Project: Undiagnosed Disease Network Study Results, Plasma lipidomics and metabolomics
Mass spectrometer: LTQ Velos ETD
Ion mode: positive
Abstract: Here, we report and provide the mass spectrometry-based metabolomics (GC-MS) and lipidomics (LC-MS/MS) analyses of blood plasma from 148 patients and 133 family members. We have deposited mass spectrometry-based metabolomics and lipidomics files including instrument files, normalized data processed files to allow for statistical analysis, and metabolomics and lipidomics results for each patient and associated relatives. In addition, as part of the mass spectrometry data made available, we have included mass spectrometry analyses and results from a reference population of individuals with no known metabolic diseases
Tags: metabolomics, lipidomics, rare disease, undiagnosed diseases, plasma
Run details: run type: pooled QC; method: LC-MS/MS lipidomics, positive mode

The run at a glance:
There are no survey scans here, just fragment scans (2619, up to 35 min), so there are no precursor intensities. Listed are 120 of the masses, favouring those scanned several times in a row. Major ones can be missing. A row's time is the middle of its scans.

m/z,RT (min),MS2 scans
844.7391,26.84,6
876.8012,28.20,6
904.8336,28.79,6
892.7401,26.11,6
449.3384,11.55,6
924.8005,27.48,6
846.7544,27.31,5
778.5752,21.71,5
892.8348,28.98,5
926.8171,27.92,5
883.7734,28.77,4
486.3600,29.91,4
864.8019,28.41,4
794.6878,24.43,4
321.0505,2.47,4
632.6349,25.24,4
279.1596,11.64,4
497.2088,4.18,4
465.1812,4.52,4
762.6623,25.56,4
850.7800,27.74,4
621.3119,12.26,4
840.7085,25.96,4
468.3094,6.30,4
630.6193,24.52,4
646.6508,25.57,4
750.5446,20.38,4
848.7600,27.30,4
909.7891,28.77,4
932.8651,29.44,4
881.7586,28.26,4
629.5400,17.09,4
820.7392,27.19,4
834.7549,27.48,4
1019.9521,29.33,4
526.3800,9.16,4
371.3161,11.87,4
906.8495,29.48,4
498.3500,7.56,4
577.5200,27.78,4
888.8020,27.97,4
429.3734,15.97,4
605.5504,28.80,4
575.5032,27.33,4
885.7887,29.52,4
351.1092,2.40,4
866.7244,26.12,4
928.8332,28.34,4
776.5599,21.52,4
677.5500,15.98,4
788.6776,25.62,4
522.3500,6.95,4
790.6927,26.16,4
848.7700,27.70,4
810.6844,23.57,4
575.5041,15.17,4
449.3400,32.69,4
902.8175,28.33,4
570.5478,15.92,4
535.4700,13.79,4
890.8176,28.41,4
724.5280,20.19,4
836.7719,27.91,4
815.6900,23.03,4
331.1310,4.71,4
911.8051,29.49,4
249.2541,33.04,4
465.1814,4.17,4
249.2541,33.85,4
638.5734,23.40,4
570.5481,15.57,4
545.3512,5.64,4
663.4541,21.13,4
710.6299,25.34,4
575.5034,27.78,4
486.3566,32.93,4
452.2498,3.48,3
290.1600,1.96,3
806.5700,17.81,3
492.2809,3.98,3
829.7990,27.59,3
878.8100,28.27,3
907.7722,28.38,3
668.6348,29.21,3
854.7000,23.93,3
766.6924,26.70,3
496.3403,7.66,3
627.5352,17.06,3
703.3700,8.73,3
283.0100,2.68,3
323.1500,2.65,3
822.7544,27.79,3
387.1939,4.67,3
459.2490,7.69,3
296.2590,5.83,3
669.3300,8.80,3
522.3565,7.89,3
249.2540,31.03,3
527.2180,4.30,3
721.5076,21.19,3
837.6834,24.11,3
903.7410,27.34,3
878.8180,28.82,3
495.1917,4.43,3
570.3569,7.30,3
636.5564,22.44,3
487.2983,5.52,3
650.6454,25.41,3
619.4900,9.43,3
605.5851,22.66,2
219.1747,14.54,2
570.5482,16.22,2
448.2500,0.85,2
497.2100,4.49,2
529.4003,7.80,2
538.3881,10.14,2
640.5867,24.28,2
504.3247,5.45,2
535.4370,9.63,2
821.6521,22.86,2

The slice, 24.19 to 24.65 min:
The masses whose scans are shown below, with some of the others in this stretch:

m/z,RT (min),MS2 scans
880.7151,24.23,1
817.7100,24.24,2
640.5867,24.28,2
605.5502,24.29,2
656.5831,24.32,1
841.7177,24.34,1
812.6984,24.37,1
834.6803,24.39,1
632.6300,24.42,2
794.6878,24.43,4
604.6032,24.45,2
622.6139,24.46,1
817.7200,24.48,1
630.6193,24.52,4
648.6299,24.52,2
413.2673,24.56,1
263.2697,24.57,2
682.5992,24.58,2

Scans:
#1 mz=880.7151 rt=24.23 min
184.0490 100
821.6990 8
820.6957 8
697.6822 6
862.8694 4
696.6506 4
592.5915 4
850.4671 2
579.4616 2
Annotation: Tentative composition C52H99NO7P+. This scan alone may not settle the call. Estimated probability 0.77.
Fragment ions:
820.6957 C50H95NO5P+ (C2H4O2 lost)

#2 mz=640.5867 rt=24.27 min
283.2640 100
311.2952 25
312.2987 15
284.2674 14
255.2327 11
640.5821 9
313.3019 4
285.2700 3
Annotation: Tentative composition C39H78NO5+.
Fragment ions:
640.5821 precursor
311.2952 C20H39O2+
283.2640 C18H35O2+
255.2327 C16H31O2+

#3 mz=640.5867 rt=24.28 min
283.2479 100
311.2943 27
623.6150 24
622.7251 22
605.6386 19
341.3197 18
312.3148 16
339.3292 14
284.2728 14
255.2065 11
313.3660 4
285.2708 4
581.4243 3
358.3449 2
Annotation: Tentative composition C39H78NO5+.

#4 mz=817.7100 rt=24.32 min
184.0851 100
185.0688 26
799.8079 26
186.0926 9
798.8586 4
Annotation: Tentative composition C47H96N2O6P+. The selected precursor is its M+2 isotope peak. Estimated probability 0.58.

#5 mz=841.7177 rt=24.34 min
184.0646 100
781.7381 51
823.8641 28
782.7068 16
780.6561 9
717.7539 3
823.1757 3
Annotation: A weak lead: SM 44:2;O2, C49H97N2O6P, [M+H]+. Estimated probability 0.59.

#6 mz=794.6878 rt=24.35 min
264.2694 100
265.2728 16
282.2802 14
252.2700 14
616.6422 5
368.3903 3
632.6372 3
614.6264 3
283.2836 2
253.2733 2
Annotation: Likely formula C48H93NO8 ([M+H-H2O]+, ion C48H92NO7+). Estimated probability 0.99. Class: Sphingolipids.
Fragment ions:
616.6422 C42H82NO+
282.2802 C18H36NO+
264.2694 C18H34N+
252.2700 C17H34N+

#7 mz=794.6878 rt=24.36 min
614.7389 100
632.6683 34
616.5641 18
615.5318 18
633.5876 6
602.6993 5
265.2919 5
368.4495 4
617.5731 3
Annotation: Tentative composition C48H92NO7+. This scan alone may not settle the call. Some main peaks are unassigned, so the spectrum may be mixed.

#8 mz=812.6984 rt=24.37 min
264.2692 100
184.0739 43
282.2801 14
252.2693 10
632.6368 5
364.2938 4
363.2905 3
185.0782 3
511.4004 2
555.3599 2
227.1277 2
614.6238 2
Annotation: Lipid: HexCer 18:1;O2/24:0 (C48H93NO8, [M+H]+).
Fragment ions:
632.6368 C42H82NO2+
282.2801 C18H36NO+
264.2692 C18H34N+
252.2693 C17H34N+

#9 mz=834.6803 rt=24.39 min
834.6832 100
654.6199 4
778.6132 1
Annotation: Elutes with scan 8, and the two masses fit one molecule, C48H93NO8, as [M+H]+ there and [M+Na]+ here. Lipid HexCer 42:1;O2 (C48H93NO8, [M+Na]+); chains and positions are not fixed. This ion alone may not settle the call. Estimated probability 0.93.
Fragment ions:
834.6832 precursor
654.6199 C42H81NNaO2+

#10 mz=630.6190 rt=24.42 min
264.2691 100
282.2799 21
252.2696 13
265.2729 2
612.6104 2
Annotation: Composition C42H80NO2+; not identified further. Estimated probability 1.00. Class: Sphingolipids.
Fragment ions:
282.2799 C18H36NO+
264.2691 C18H34N+
252.2696 C17H34N+

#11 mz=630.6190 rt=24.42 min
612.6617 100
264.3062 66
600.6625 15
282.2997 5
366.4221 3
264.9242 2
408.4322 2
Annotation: Composition C42H80NO2+; not identified further. This scan alone may not settle the call. Some main peaks are unassigned, so the spectrum may be mixed.

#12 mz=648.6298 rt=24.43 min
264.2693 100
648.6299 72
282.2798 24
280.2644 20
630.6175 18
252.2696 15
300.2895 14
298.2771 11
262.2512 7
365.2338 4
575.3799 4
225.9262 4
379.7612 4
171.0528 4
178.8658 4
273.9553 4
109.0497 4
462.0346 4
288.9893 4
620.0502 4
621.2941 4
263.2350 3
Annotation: ceramide; Cer 18:1;O2/24:1; C42H81NO3; [M+H]+.
Fragment ions:
648.6299 precursor
630.6175 C42H80NO2+ (H2O lost)
300.2895 C18H38NO2+
282.2798 C18H36NO+
280.2644 C18H34NO+
264.2693 C18H34N+
252.2696 C17H34N+

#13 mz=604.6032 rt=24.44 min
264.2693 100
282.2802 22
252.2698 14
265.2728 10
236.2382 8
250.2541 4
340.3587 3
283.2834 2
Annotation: The fragments point to ceramide: Cer 18:1;O2/22:0, C40H79NO3, [M+H-H2O]+.
Fragment ions:
282.2802 C18H36NO+
264.2693 C18H34N+
252.2698 C17H34N+
250.2541 C17H32N+
236.2382 C16H30N+

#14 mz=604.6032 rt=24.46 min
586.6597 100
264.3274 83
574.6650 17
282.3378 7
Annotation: Tentative composition C40H78NO2+. This scan alone may not settle the call. Some main peaks are unassigned, so the spectrum may be mixed.

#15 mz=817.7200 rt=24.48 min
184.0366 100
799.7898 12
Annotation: Likely formula C47H97N2O6P ([M+H]+, ion C47H98N2O6P+). This scan alone may not settle the call. Estimated probability 0.71.
Fragment ions:
184.0366 C4H11NO5P+

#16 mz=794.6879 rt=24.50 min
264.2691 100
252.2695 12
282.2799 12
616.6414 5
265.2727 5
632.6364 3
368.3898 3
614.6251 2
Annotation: Likely formula C48H93NO8 ([M+H-H2O]+, ion C48H92NO7+). Estimated probability 0.99. Class: Sphingolipids.
Fragment ions:
616.6414 C42H82NO+
282.2799 C18H36NO+
264.2691 C18H34N+
252.2695 C17H34N+

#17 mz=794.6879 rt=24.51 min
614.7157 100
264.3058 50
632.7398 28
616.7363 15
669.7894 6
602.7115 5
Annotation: Composition C48H92NO7+; not identified further. This scan alone may not settle the call. Some main peaks are unassigned, so the spectrum may be mixed.

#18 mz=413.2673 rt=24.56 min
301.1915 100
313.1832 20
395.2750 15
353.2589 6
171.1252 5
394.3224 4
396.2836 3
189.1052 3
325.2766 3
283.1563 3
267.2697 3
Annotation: Tentative composition C24H38NaO4+. This ion alone may not settle the call. Estimated probability 0.67.

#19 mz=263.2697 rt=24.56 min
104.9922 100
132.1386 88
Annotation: Tentative composition C14H35N2O2+. This scan alone may not settle the call.

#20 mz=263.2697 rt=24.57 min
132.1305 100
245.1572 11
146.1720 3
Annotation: Tentative composition C14H35N2O2+. This scan alone may not settle the call. Some main peaks are unassigned, so the spectrum may be mixed.

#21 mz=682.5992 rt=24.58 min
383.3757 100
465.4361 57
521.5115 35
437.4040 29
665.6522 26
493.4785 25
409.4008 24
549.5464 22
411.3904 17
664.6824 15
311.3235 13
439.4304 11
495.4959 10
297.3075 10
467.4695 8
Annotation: Composition C41H80NO6+; not identified further. This scan alone may not settle the call.

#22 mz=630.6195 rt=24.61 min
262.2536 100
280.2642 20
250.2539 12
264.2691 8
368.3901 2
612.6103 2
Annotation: Appears at about the same time as scan 12, and the two masses fit one molecule, C42H81NO3, as [M+H]+ there and [M+H-H2O]+ here. So this ion is probably C42H80NO2+.
Fragment ions:
280.2642 C18H34NO+
264.2691 C18H34N+
262.2536 C18H32N+
250.2539 C17H32N+

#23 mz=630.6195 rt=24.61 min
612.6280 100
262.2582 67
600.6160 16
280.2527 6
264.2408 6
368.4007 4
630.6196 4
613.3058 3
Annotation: Elutes with scan 12, and together they fit one molecule, C42H81NO3, as [M+H]+ there and [M+H-H2O]+ here. So this ion is probably C42H80NO2+.

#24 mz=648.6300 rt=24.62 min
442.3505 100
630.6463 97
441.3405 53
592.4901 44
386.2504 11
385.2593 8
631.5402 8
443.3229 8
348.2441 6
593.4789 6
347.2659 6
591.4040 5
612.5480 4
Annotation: Composition C42H82NO3+; not identified further. This scan alone may not settle the call.

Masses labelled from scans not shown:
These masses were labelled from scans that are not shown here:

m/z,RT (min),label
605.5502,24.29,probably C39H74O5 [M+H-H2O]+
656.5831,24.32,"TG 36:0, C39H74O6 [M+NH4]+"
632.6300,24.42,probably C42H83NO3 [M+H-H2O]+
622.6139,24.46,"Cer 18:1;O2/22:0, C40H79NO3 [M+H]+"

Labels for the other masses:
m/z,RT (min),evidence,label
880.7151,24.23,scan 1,tentatively C52H99NO7P+
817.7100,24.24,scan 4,perhaps an isotope peak of C47H96N2O6P+
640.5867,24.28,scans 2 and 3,tentatively C39H78NO5+
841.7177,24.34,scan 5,"tentatively SM 44:2;O2, C49H97N2O6P [M+H]+"
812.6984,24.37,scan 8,"HexCer 18:1;O2/24:0, C48H93NO8 [M+H]+"
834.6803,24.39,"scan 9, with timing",probably [M+Na]+ of the molecule that gives 812.6984 (HexCer 18:1;O2/24:0)
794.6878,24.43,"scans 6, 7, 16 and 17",probably C48H93NO8 [M+H-H2O]+
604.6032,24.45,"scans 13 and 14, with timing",probably [M+H-H2O]+ of the molecule that gives 622.6139 (Cer 18:1;O2/22:0)
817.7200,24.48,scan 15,probably C47H97N2O6P [M+H]+
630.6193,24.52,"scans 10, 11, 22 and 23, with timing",probably [M+H-H2O]+ of the molecule that gives 648.6299 (Cer 18:1;O2/24:1)
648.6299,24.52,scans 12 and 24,"Cer 18:1;O2/24:1, C42H81NO3 [M+H]+"
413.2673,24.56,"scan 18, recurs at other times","tentatively C24H38NaO4+ (perhaps background, or a peak's tail)"
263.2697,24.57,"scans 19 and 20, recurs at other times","tentatively C14H35N2O2+ (perhaps background, or a peak's tail)"
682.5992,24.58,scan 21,probably C41H80NO6+

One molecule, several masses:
- At 24.37 min, 2 masses probably come from one molecule, HexCer 18:1;O2/24:0 (C48H93NO8): 812.6984 [M+H]+ and 834.6803 [M+Na]+.
- At 24.46 min, 2 masses probably come from one molecule, Cer 18:1;O2/22:0 (C40H79NO3): 622.6139 [M+H]+ and 604.6032 [M+H-H2O]+.
- At 24.52 min, 2 masses probably come from one molecule, Cer 18:1;O2/24:1 (C42H81NO3): 648.6299 [M+H]+ and 630.6193 [M+H-H2O]+.